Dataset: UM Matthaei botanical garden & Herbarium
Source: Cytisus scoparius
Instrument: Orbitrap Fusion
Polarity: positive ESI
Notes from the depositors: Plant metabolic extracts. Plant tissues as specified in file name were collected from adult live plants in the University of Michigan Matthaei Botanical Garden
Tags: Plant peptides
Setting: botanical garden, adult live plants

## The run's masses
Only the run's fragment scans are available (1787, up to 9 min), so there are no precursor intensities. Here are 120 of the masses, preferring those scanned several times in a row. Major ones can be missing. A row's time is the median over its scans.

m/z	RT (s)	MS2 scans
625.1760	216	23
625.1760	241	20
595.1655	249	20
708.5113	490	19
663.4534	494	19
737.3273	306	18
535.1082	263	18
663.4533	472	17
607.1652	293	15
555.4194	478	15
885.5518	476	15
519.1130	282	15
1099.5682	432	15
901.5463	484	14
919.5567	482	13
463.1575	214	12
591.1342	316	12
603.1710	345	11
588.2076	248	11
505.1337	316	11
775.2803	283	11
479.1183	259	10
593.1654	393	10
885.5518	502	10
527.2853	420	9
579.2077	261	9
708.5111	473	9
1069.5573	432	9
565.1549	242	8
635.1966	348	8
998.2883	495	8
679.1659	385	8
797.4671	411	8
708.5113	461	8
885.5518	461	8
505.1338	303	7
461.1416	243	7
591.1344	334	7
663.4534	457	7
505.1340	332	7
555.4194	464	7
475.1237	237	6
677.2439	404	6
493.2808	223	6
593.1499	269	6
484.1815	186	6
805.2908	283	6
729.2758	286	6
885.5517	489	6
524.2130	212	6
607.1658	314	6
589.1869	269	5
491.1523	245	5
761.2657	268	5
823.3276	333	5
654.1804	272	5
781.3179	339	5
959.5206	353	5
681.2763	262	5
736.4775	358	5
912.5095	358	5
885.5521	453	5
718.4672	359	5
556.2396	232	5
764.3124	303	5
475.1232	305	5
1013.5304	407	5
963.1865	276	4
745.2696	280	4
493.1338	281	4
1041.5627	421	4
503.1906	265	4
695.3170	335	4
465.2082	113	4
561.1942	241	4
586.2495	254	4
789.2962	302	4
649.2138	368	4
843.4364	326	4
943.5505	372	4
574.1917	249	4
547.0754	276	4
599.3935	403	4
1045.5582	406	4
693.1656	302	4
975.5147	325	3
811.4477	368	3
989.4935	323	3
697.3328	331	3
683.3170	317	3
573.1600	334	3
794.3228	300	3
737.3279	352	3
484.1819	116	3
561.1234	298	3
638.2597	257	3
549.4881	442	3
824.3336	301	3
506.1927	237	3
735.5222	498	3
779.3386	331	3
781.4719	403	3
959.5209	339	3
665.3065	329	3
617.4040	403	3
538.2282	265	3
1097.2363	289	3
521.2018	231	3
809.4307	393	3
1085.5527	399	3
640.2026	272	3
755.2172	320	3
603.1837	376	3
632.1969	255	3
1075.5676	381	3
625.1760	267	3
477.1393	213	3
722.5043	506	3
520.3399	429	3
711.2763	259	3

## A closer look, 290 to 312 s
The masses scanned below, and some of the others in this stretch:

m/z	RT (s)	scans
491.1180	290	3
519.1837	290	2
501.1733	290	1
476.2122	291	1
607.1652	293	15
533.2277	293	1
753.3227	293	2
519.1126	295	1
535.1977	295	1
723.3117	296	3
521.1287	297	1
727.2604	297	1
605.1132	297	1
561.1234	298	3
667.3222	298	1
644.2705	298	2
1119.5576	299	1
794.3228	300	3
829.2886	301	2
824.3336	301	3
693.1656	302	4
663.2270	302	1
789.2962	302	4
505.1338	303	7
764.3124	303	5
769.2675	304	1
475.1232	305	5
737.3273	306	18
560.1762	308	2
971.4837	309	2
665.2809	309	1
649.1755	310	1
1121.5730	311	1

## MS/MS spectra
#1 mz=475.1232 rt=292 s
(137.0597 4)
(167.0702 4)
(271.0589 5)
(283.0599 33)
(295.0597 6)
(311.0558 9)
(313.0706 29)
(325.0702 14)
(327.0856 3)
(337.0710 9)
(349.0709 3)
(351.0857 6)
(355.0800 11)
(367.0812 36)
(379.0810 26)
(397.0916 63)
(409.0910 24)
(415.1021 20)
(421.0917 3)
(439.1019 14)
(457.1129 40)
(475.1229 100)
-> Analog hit: Swertiajaponin | COc1cc2oc(-c3ccc(O)c(O)c3)cc(=O)c2c(O)c1C1OC(CO)C(O)C(O)C1O | [M+H]+ | delta +12.0000 | +C. 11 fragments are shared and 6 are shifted. Likely C23H22O11, observed as [M+H]+. The scaffold is a hypothesis.
Assigned peaks: 271.0589 C15H11O5+ | 283.0599 C16H11O5+ | 295.0597 C17H11O5+ | 311.0558 C17H11O6+ | 313.0706 C17H13O6+ | 325.0702 C18H13O6+ | 327.0856 C18H15O6+ | 337.0710 C19H13O6+ | 349.0709 C20H13O6+ | 351.0857 C20H15O6+ | 355.0800 C19H15O7+ | 367.0812 C20H15O7+ | 379.0810 C21H15O7+ | 397.0916 C21H17O8+ | 409.0910 C22H17O8+ | 421.0917 C23H17O8+ | 439.1019 C23H19O9+ | 457.1129 C23H21O10+ | 475.1229 precursor

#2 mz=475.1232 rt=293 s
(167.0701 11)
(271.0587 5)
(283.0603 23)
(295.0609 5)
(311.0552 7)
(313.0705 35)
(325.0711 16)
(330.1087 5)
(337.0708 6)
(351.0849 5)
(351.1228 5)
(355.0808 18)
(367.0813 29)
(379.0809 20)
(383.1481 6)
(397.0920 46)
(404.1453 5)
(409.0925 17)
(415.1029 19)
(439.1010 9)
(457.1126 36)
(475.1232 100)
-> The ion is C23H23O11+. May be an in-source fragment. (p = 0.99).
Assigned peaks: 167.0701 C9H11O3+ | 283.0603 C16H11O5+ | 295.0609 C17H11O5+ | 311.0552 C17H11O6+ | 313.0705 C17H13O6+ | 325.0711 C18H13O6+ | 337.0708 C19H13O6+ | 351.0849 C20H15O6+ | 351.1228 C21H19O5+ | 355.0808 C19H15O7+ | 367.0813 C20H15O7+ | 379.0809 C21H15O7+ | 397.0920 C21H17O8+ | 409.0925 C22H17O8+ | 415.1029 C21H19O9+ | 439.1010 C23H19O9+ | 457.1126 C23H21O10+ | 475.1232 precursor

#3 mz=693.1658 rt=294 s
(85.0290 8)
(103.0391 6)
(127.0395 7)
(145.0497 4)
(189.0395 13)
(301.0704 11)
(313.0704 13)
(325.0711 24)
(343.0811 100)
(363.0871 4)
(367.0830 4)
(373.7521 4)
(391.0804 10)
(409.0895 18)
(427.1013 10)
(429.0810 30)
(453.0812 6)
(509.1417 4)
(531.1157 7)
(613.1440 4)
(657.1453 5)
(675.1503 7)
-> Likely formula C31H32O18 ([M+H]+, ion C31H33O18+). (p = 0.94).
Assigned peaks: 85.0290 C4H5O2+ | 103.0391 C4H7O3+ | 127.0395 C6H7O3+ | 189.0395 C7H9O6+ | 301.0704 C16H13O6+ | 313.0704 C17H13O6+ | 325.0711 C18H13O6+ | 343.0811 C18H15O7+ | 391.0804 C22H15O7+ | 427.1013 C22H19O9+ | 429.0810 C21H17O10+ | 453.0812 C23H17O10+ | 531.1157 C25H23O13+ | 657.1453 C31H29O16+

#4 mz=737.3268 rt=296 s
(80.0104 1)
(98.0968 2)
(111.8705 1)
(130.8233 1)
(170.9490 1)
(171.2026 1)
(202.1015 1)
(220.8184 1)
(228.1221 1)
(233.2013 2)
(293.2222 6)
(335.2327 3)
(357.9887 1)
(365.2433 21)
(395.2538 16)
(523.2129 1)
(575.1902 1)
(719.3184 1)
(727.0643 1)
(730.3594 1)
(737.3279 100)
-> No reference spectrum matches. Ranked ion formulas (unconfirmed): C37H50N2NaO12+, score 0.10. Fragments with one fitting formula: 98.0968 C6H12N+.

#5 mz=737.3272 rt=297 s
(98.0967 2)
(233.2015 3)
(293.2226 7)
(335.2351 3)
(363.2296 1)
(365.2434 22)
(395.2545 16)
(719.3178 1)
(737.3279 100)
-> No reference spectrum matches. Ranked ion formulas (unconfirmed): C37H50N2NaO12+, score 0.08. Fragments with one fitting formula: 98.0967 C6H12N+.

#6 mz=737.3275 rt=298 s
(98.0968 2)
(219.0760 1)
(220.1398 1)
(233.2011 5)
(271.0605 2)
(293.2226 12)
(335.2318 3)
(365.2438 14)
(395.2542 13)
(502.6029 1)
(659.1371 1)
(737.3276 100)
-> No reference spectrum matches. Ranked ion formulas (unconfirmed): C39H49N2O12+, score 0.20. Fragments with one fitting formula: 98.0968 C6H12N+.

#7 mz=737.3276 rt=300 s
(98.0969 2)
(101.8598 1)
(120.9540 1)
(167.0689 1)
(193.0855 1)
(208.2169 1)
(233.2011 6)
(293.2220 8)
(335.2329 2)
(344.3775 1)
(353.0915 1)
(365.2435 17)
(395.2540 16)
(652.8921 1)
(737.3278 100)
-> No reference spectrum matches. Ranked ion formulas (unconfirmed): C39H49N2O12+, score 0.26. Fragments with one fitting formula: 98.0969 C6H12N+.

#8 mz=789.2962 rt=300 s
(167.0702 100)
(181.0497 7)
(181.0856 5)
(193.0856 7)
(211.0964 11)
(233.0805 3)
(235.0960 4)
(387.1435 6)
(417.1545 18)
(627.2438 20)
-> Likely formula C39H48O17 ([M+H]+, ion C39H49O17+). (p = 0.74). Likely class: Lignan glycosides.
Assigned peaks: 167.0702 C9H11O3+ | 181.0497 C9H9O4+ | 181.0856 C10H13O3+ | 193.0856 C11H13O3+ | 211.0964 C11H15O4+ | 235.0960 C13H15O4+ | 387.1435 C21H23O7+ | 417.1545 C22H25O8+ | 627.2438 C33H39O12+

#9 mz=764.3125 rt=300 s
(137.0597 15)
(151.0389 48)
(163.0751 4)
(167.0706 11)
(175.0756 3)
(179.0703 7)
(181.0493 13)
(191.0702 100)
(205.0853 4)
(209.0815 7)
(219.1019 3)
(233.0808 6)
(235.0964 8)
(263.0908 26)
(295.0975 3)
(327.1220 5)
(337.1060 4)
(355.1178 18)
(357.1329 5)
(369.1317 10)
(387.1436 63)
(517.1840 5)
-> [M+NH4]+ of C37H46O16; a weak lead is COc1cc(C2OC(c3cc(OC)c(OC(CO)C(O)c4ccc(OC5OC(CO)C(O)C(O)C5O)c(OC)c4)c(OC)c3)C3COCC23)ccc1O or something close to it. (p = 0.52). Likely class: Lignan glycosides.
Assigned peaks: 137.0597 C8H9O2+ | 151.0389 C8H7O3+ | 163.0751 C10H11O2+ | 167.0706 C9H11O3+ | 179.0703 C10H11O3+ | 181.0493 C9H9O4+ | 191.0702 C11H11O3+ | 205.0853 C12H13O3+ | 209.0815 C11H13O4+ | 233.0808 C13H13O4+ | 235.0964 C13H15O4+ | 263.0908 C14H15O5+ | 327.1220 C19H19O5+ | 355.1178 C20H19O6+ | 357.1329 C20H21O6+ | 369.1317 C21H21O6+ | 387.1436 C21H23O7+

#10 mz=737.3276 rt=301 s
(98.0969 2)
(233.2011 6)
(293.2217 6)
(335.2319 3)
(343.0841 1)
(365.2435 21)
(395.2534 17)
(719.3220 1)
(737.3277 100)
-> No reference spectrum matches. Ranked ion formulas (unconfirmed): C39H49N2O12+, score 0.19. Fragments with one fitting formula: 98.0969 C6H12N+.

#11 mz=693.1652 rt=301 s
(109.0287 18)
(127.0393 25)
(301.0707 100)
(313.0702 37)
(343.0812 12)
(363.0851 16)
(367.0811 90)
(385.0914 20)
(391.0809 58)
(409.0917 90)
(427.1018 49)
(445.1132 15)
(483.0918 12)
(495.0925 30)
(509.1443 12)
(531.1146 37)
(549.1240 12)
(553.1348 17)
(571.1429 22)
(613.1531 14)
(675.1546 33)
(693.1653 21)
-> Likely formula C31H32O18 ([M+H]+, ion C31H33O18+). (p = 0.97). Likely class: Flavonoids.
Assigned peaks: 109.0287 C6H5O2+ | 127.0393 C6H7O3+ | 301.0707 C16H13O6+ | 313.0702 C17H13O6+ | 343.0812 C18H15O7+ | 363.0851 C21H15O6+ | 367.0811 C20H15O7+ | 385.0914 C20H17O8+ | 391.0809 C22H15O7+ | 409.0917 C22H17O8+ | 427.1018 C22H19O9+ | 445.1132 C22H21O10+ | 483.0918 C24H19O11+ | 495.0925 C25H19O11+ | 509.1443 C27H25O10+ | 531.1146 C25H23O13+ | 549.1240 C25H25O14+ | 553.1348 C28H25O12+ | 571.1429 C28H27O13+ | 613.1531 C30H29O14+ | 675.1546 C31H31O17+ | 693.1653 precursor

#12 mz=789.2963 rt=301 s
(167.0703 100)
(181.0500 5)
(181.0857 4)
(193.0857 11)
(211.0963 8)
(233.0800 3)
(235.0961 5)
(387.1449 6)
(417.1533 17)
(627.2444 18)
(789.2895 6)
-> Likely formula C39H48O17 ([M+H]+, ion C39H49O17+). (p = 0.74). Likely class: Lignan glycosides.
Assigned peaks: 167.0703 C9H11O3+ | 181.0500 C9H9O4+ | 181.0857 C10H13O3+ | 193.0857 C11H13O3+ | 211.0963 C11H15O4+ | 235.0961 C13H15O4+ | 387.1449 C21H23O7+ | 417.1533 C22H25O8+ | 627.2444 C33H39O12+ | 789.2895 precursor

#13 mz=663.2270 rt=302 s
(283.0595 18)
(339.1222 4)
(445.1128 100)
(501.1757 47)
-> Likely formula C32H38O15 ([M+H]+, ion C32H39O15+). (p = 0.99). Likely class: Isoflavonoids.
Assigned peaks: 283.0595 C16H11O5+ | 339.1222 C20H19O5+ | 445.1128 C22H21O10+ | 501.1757 C26H29O10+

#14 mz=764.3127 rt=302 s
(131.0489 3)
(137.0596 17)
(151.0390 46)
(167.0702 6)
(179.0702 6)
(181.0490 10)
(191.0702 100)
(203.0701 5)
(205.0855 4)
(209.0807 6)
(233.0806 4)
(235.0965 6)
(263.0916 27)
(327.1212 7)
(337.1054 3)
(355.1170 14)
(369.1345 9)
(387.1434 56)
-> [M+NH4]+ of C37H46O16; a weak lead is COc1cc(C2OC(c3cc(OC)c(OC(CO)C(O)c4ccc(OC5OC(CO)C(O)C(O)C5O)c(OC)c4)c(OC)c3)C3COCC23)ccc1O or something close to it. (p = 0.52). Likely class: Lignan glycosides.
Assigned peaks: 137.0596 C8H9O2+ | 151.0390 C8H7O3+ | 167.0702 C9H11O3+ | 179.0702 C10H11O3+ | 181.0490 C9H9O4+ | 191.0702 C11H11O3+ | 203.0701 C12H11O3+ | 209.0807 C11H13O4+ | 235.0965 C13H15O4+ | 263.0916 C14H15O5+ | 327.1212 C19H19O5+ | 355.1170 C20H19O6+ | 369.1345 C21H21O6+ | 387.1434 C21H23O7+

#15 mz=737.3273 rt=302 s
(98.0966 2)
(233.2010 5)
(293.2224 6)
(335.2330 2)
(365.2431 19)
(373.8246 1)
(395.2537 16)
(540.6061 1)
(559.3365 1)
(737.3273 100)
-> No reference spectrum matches. Ranked ion formulas (unconfirmed): C39H49N2O12+, score 0.28. Fragments with one fitting formula: 98.0966 C6H12N+.

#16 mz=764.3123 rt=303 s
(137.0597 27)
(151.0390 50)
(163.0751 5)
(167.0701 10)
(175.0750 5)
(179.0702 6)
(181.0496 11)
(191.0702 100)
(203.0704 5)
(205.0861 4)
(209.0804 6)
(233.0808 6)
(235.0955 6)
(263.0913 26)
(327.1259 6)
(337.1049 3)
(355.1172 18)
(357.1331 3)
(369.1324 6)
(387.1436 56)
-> [M+NH4]+ of C37H46O16; a weak lead is COc1cc(C2OC(c3cc(OC)c(OC(CO)C(O)c4ccc(OC5OC(CO)C(O)C(O)C5O)c(OC)c4)c(OC)c3)C3COCC23)ccc1O or something close to it. (p = 0.52). Likely class: Lignan glycosides.
Assigned peaks: 137.0597 C8H9O2+ | 151.0390 C8H7O3+ | 163.0751 C10H11O2+ | 167.0701 C9H11O3+ | 175.0750 C11H11O2+ | 179.0702 C10H11O3+ | 181.0496 C9H9O4+ | 191.0702 C11H11O3+ | 203.0704 C12H11O3+ | 209.0804 C11H13O4+ | 233.0808 C13H13O4+ | 235.0955 C13H15O4+ | 263.0913 C14H15O5+ | 355.1172 C20H19O6+ | 369.1324 C21H21O6+ | 387.1436 C21H23O7+

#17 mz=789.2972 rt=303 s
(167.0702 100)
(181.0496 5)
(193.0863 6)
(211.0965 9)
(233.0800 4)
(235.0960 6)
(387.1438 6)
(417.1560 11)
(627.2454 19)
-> Likely formula C39H48O17 ([M+H]+, ion C39H49O17+). (p = 0.74). Likely class: Lignan glycosides.
Assigned peaks: 167.0702 C9H11O3+ | 181.0496 C9H9O4+ | 193.0863 C11H13O3+ | 211.0965 C11H15O4+ | 235.0960 C13H15O4+ | 387.1438 C21H23O7+ | 417.1560 C22H25O8+ | 627.2454 C33H39O12+

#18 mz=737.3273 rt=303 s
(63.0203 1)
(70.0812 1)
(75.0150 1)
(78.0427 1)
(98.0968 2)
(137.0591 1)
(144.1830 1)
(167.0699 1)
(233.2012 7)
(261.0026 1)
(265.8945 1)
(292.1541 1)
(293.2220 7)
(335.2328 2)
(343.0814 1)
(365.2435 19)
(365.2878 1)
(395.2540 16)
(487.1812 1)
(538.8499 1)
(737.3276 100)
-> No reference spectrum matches. Ranked ion formulas (unconfirmed): C39H49N2O12+, score 0.19. Fragments with one fitting formula: 98.0968 C6H12N+.

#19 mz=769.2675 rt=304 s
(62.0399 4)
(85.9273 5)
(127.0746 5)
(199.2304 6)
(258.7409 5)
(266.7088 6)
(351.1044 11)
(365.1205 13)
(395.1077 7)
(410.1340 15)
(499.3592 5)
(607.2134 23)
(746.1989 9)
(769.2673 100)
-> Elutes with scan 9, and together they fit one molecule, C37H46O16, as [M+NH4]+ there and [M+Na]+ here. The ion is then C37H46NaO16+.
Assigned peaks: 127.0746 C7H11O2+ | 351.1044 C15H20NaO8+ | 365.1205 C16H22NaO8+ | 395.1077 C29H15O2+ | 607.2134 C31H36NaO11+ | 769.2673 precursor

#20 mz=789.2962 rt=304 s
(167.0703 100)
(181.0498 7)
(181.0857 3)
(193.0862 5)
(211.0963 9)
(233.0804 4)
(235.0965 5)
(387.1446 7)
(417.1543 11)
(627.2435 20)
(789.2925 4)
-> Likely formula C39H48O17 ([M+H]+, ion C39H49O17+). (p = 0.74). Likely class: Lignan glycosides.
Assigned peaks: 167.0703 C9H11O3+ | 181.0498 C9H9O4+ | 193.0862 C11H13O3+ | 211.0963 C11H15O4+ | 235.0965 C13H15O4+ | 387.1446 C21H23O7+ | 417.1543 C22H25O8+ | 627.2435 C33H39O12+ | 789.2925 precursor

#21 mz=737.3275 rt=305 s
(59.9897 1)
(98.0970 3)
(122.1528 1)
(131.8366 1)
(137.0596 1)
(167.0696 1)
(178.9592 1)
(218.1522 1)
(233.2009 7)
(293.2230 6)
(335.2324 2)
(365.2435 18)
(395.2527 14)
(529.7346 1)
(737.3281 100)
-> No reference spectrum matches. Ranked ion formulas (unconfirmed): C39H49N2O12+, score 0.20. Fragments with one fitting formula: 98.0970 C6H12N+.

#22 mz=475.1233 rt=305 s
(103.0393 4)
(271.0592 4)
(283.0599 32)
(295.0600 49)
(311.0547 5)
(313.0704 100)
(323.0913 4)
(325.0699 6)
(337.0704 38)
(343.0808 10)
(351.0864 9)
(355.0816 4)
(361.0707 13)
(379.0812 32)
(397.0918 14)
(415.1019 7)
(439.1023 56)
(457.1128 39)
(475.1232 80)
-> The ion is C23H23O11+. (p = 1.00).
Assigned peaks: 103.0393 C4H7O3+ | 283.0599 C16H11O5+ | 295.0600 C17H11O5+ | 311.0547 C17H11O6+ | 313.0704 C17H13O6+ | 323.0913 C19H15O5+ | 325.0699 C18H13O6+ | 337.0704 C19H13O6+ | 343.0808 C18H15O7+ | 351.0864 C20H15O6+ | 361.0707 C21H13O6+ | 379.0812 C21H15O7+ | 397.0918 C21H17O8+ | 415.1019 C21H19O9+ | 439.1023 C23H19O9+ | 457.1128 C23H21O10+ | 475.1232 precursor

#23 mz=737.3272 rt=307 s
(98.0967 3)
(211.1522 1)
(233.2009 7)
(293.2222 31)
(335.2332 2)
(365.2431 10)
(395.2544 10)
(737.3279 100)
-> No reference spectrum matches. Ranked ion formulas (unconfirmed): C39H49N2O12+, score 0.24. Fragments with one fitting formula: 98.0967 C6H12N+.

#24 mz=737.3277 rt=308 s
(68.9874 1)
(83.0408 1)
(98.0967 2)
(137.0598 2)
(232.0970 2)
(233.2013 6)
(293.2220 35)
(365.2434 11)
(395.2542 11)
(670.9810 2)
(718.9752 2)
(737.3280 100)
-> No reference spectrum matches. Ranked ion formulas (unconfirmed): C39H49N2O12+, score 0.24. Fragments with one fitting formula: 98.0967 C6H12N+.

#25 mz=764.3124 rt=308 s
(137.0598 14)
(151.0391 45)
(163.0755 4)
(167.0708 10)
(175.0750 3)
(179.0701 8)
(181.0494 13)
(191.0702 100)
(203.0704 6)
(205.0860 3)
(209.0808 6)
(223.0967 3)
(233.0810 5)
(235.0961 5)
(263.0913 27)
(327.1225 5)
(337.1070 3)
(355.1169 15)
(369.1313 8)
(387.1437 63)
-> [M+NH4]+ of C37H46O16; a weak lead is COc1cc(C2OC(c3cc(OC)c(OC(CO)C(O)c4ccc(OC5OC(CO)C(O)C(O)C5O)c(OC)c4)c(OC)c3)C3COCC23)ccc1O or something close to it. (p = 0.52). Likely class: Lignan glycosides.
Assigned peaks: 137.0598 C8H9O2+ | 151.0391 C8H7O3+ | 163.0755 C10H11O2+ | 167.0708 C9H11O3+ | 179.0701 C10H11O3+ | 181.0494 C9H9O4+ | 191.0702 C11H11O3+ | 203.0704 C12H11O3+ | 209.0808 C11H13O4+ | 233.0810 C13H13O4+ | 235.0961 C13H15O4+ | 263.0913 C14H15O5+ | 327.1225 C19H19O5+ | 355.1169 C20H19O6+ | 387.1437 C21H23O7+

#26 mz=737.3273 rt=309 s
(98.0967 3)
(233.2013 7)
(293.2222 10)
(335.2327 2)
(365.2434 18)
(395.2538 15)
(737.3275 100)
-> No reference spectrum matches. Ranked ion formulas (unconfirmed): C39H49N2O12+, score 0.19. Fragments with one fitting formula: 98.0967 C6H12N+.

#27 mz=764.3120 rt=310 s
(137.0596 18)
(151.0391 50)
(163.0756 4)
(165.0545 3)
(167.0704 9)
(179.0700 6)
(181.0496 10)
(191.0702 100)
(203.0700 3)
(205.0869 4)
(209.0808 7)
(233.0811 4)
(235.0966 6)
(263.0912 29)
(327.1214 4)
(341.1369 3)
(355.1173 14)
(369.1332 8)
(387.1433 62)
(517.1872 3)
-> [M+NH4]+ of C37H46O16; a weak lead is COc1cc(C2OC(c3cc(OC)c(OC(CO)C(O)c4ccc(OC5OC(CO)C(O)C(O)C5O)c(OC)c4)c(OC)c3)C3COCC23)ccc1O or something close to it. (p = 0.52). Likely class: Lignan glycosides.
Assigned peaks: 137.0596 C8H9O2+ | 151.0391 C8H7O3+ | 163.0756 C10H11O2+ | 167.0704 C9H11O3+ | 179.0700 C10H11O3+ | 181.0496 C9H9O4+ | 191.0702 C11H11O3+ | 209.0808 C11H13O4+ | 235.0966 C13H15O4+ | 263.0912 C14H15O5+ | 327.1214 C19H19O5+ | 355.1173 C20H19O6+ | 369.1332 C21H21O6+ | 387.1433 C21H23O7+

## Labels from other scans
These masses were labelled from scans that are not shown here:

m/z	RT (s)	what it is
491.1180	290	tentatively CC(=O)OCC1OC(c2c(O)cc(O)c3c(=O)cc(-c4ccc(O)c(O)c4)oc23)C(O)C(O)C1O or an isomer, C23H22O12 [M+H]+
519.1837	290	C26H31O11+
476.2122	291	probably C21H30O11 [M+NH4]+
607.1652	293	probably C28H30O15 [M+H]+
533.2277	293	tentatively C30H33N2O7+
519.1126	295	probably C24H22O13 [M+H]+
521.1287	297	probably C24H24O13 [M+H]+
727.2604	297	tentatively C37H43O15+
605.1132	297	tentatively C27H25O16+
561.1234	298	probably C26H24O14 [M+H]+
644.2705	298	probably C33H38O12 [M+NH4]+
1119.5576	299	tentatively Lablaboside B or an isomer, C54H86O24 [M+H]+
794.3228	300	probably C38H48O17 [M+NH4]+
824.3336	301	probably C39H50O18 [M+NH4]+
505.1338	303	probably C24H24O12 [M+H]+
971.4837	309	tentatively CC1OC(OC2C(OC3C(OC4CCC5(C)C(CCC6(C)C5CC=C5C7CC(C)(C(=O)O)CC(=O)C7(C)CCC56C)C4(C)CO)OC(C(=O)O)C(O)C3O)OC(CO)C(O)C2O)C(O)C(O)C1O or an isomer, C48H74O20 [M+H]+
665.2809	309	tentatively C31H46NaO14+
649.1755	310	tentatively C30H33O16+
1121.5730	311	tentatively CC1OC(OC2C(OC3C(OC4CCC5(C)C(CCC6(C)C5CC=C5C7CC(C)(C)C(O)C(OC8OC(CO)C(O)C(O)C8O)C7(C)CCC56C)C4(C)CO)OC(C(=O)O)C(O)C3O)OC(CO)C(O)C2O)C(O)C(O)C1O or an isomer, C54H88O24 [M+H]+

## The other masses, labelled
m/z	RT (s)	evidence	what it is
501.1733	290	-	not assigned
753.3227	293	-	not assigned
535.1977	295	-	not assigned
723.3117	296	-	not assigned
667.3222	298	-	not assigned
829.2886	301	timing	probably [M+Na]+ of the molecule that gives 824.3336 (C39H50O18)
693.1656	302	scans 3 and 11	probably C31H32O18 [M+H]+
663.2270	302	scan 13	probably C32H38O15 [M+H]+
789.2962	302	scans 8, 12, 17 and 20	probably C39H48O17 [M+H]+
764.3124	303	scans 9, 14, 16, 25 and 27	tentatively COc1cc(C2OC(c3cc(OC)c(OC(CO)C(O)c4ccc(OC5OC(CO)C(O)C(O)C5O)c(OC)c4)c(OC)c3)C3COCC23)ccc1O or an isomer, C37H46O16 [M+NH4]+
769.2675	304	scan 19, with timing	probably [M+Na]+ of the molecule that gives 764.3124 (C37H46O16)
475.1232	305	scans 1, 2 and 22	probably C23H22O11 [M+H]+
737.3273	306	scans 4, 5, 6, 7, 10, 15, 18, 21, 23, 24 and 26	not assigned
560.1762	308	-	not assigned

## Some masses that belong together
- At 301 s, 2 masses probably come from one molecule, C39H50O18: 824.3336 [M+NH4]+ and 829.2886 [M+Na]+.
- At 303 s, 2 masses probably come from one molecule, tentatively COc1cc(C2OC(c3cc(OC)c(OC(CO)C(O)c4ccc(OC5OC(CO)C(O)C(O)C5O)c(OC)c4)c(OC)c3)C3COCC23)ccc1O or an isomer (C37H46O16): 764.3124 [M+NH4]+ and 769.2675 [M+Na]+.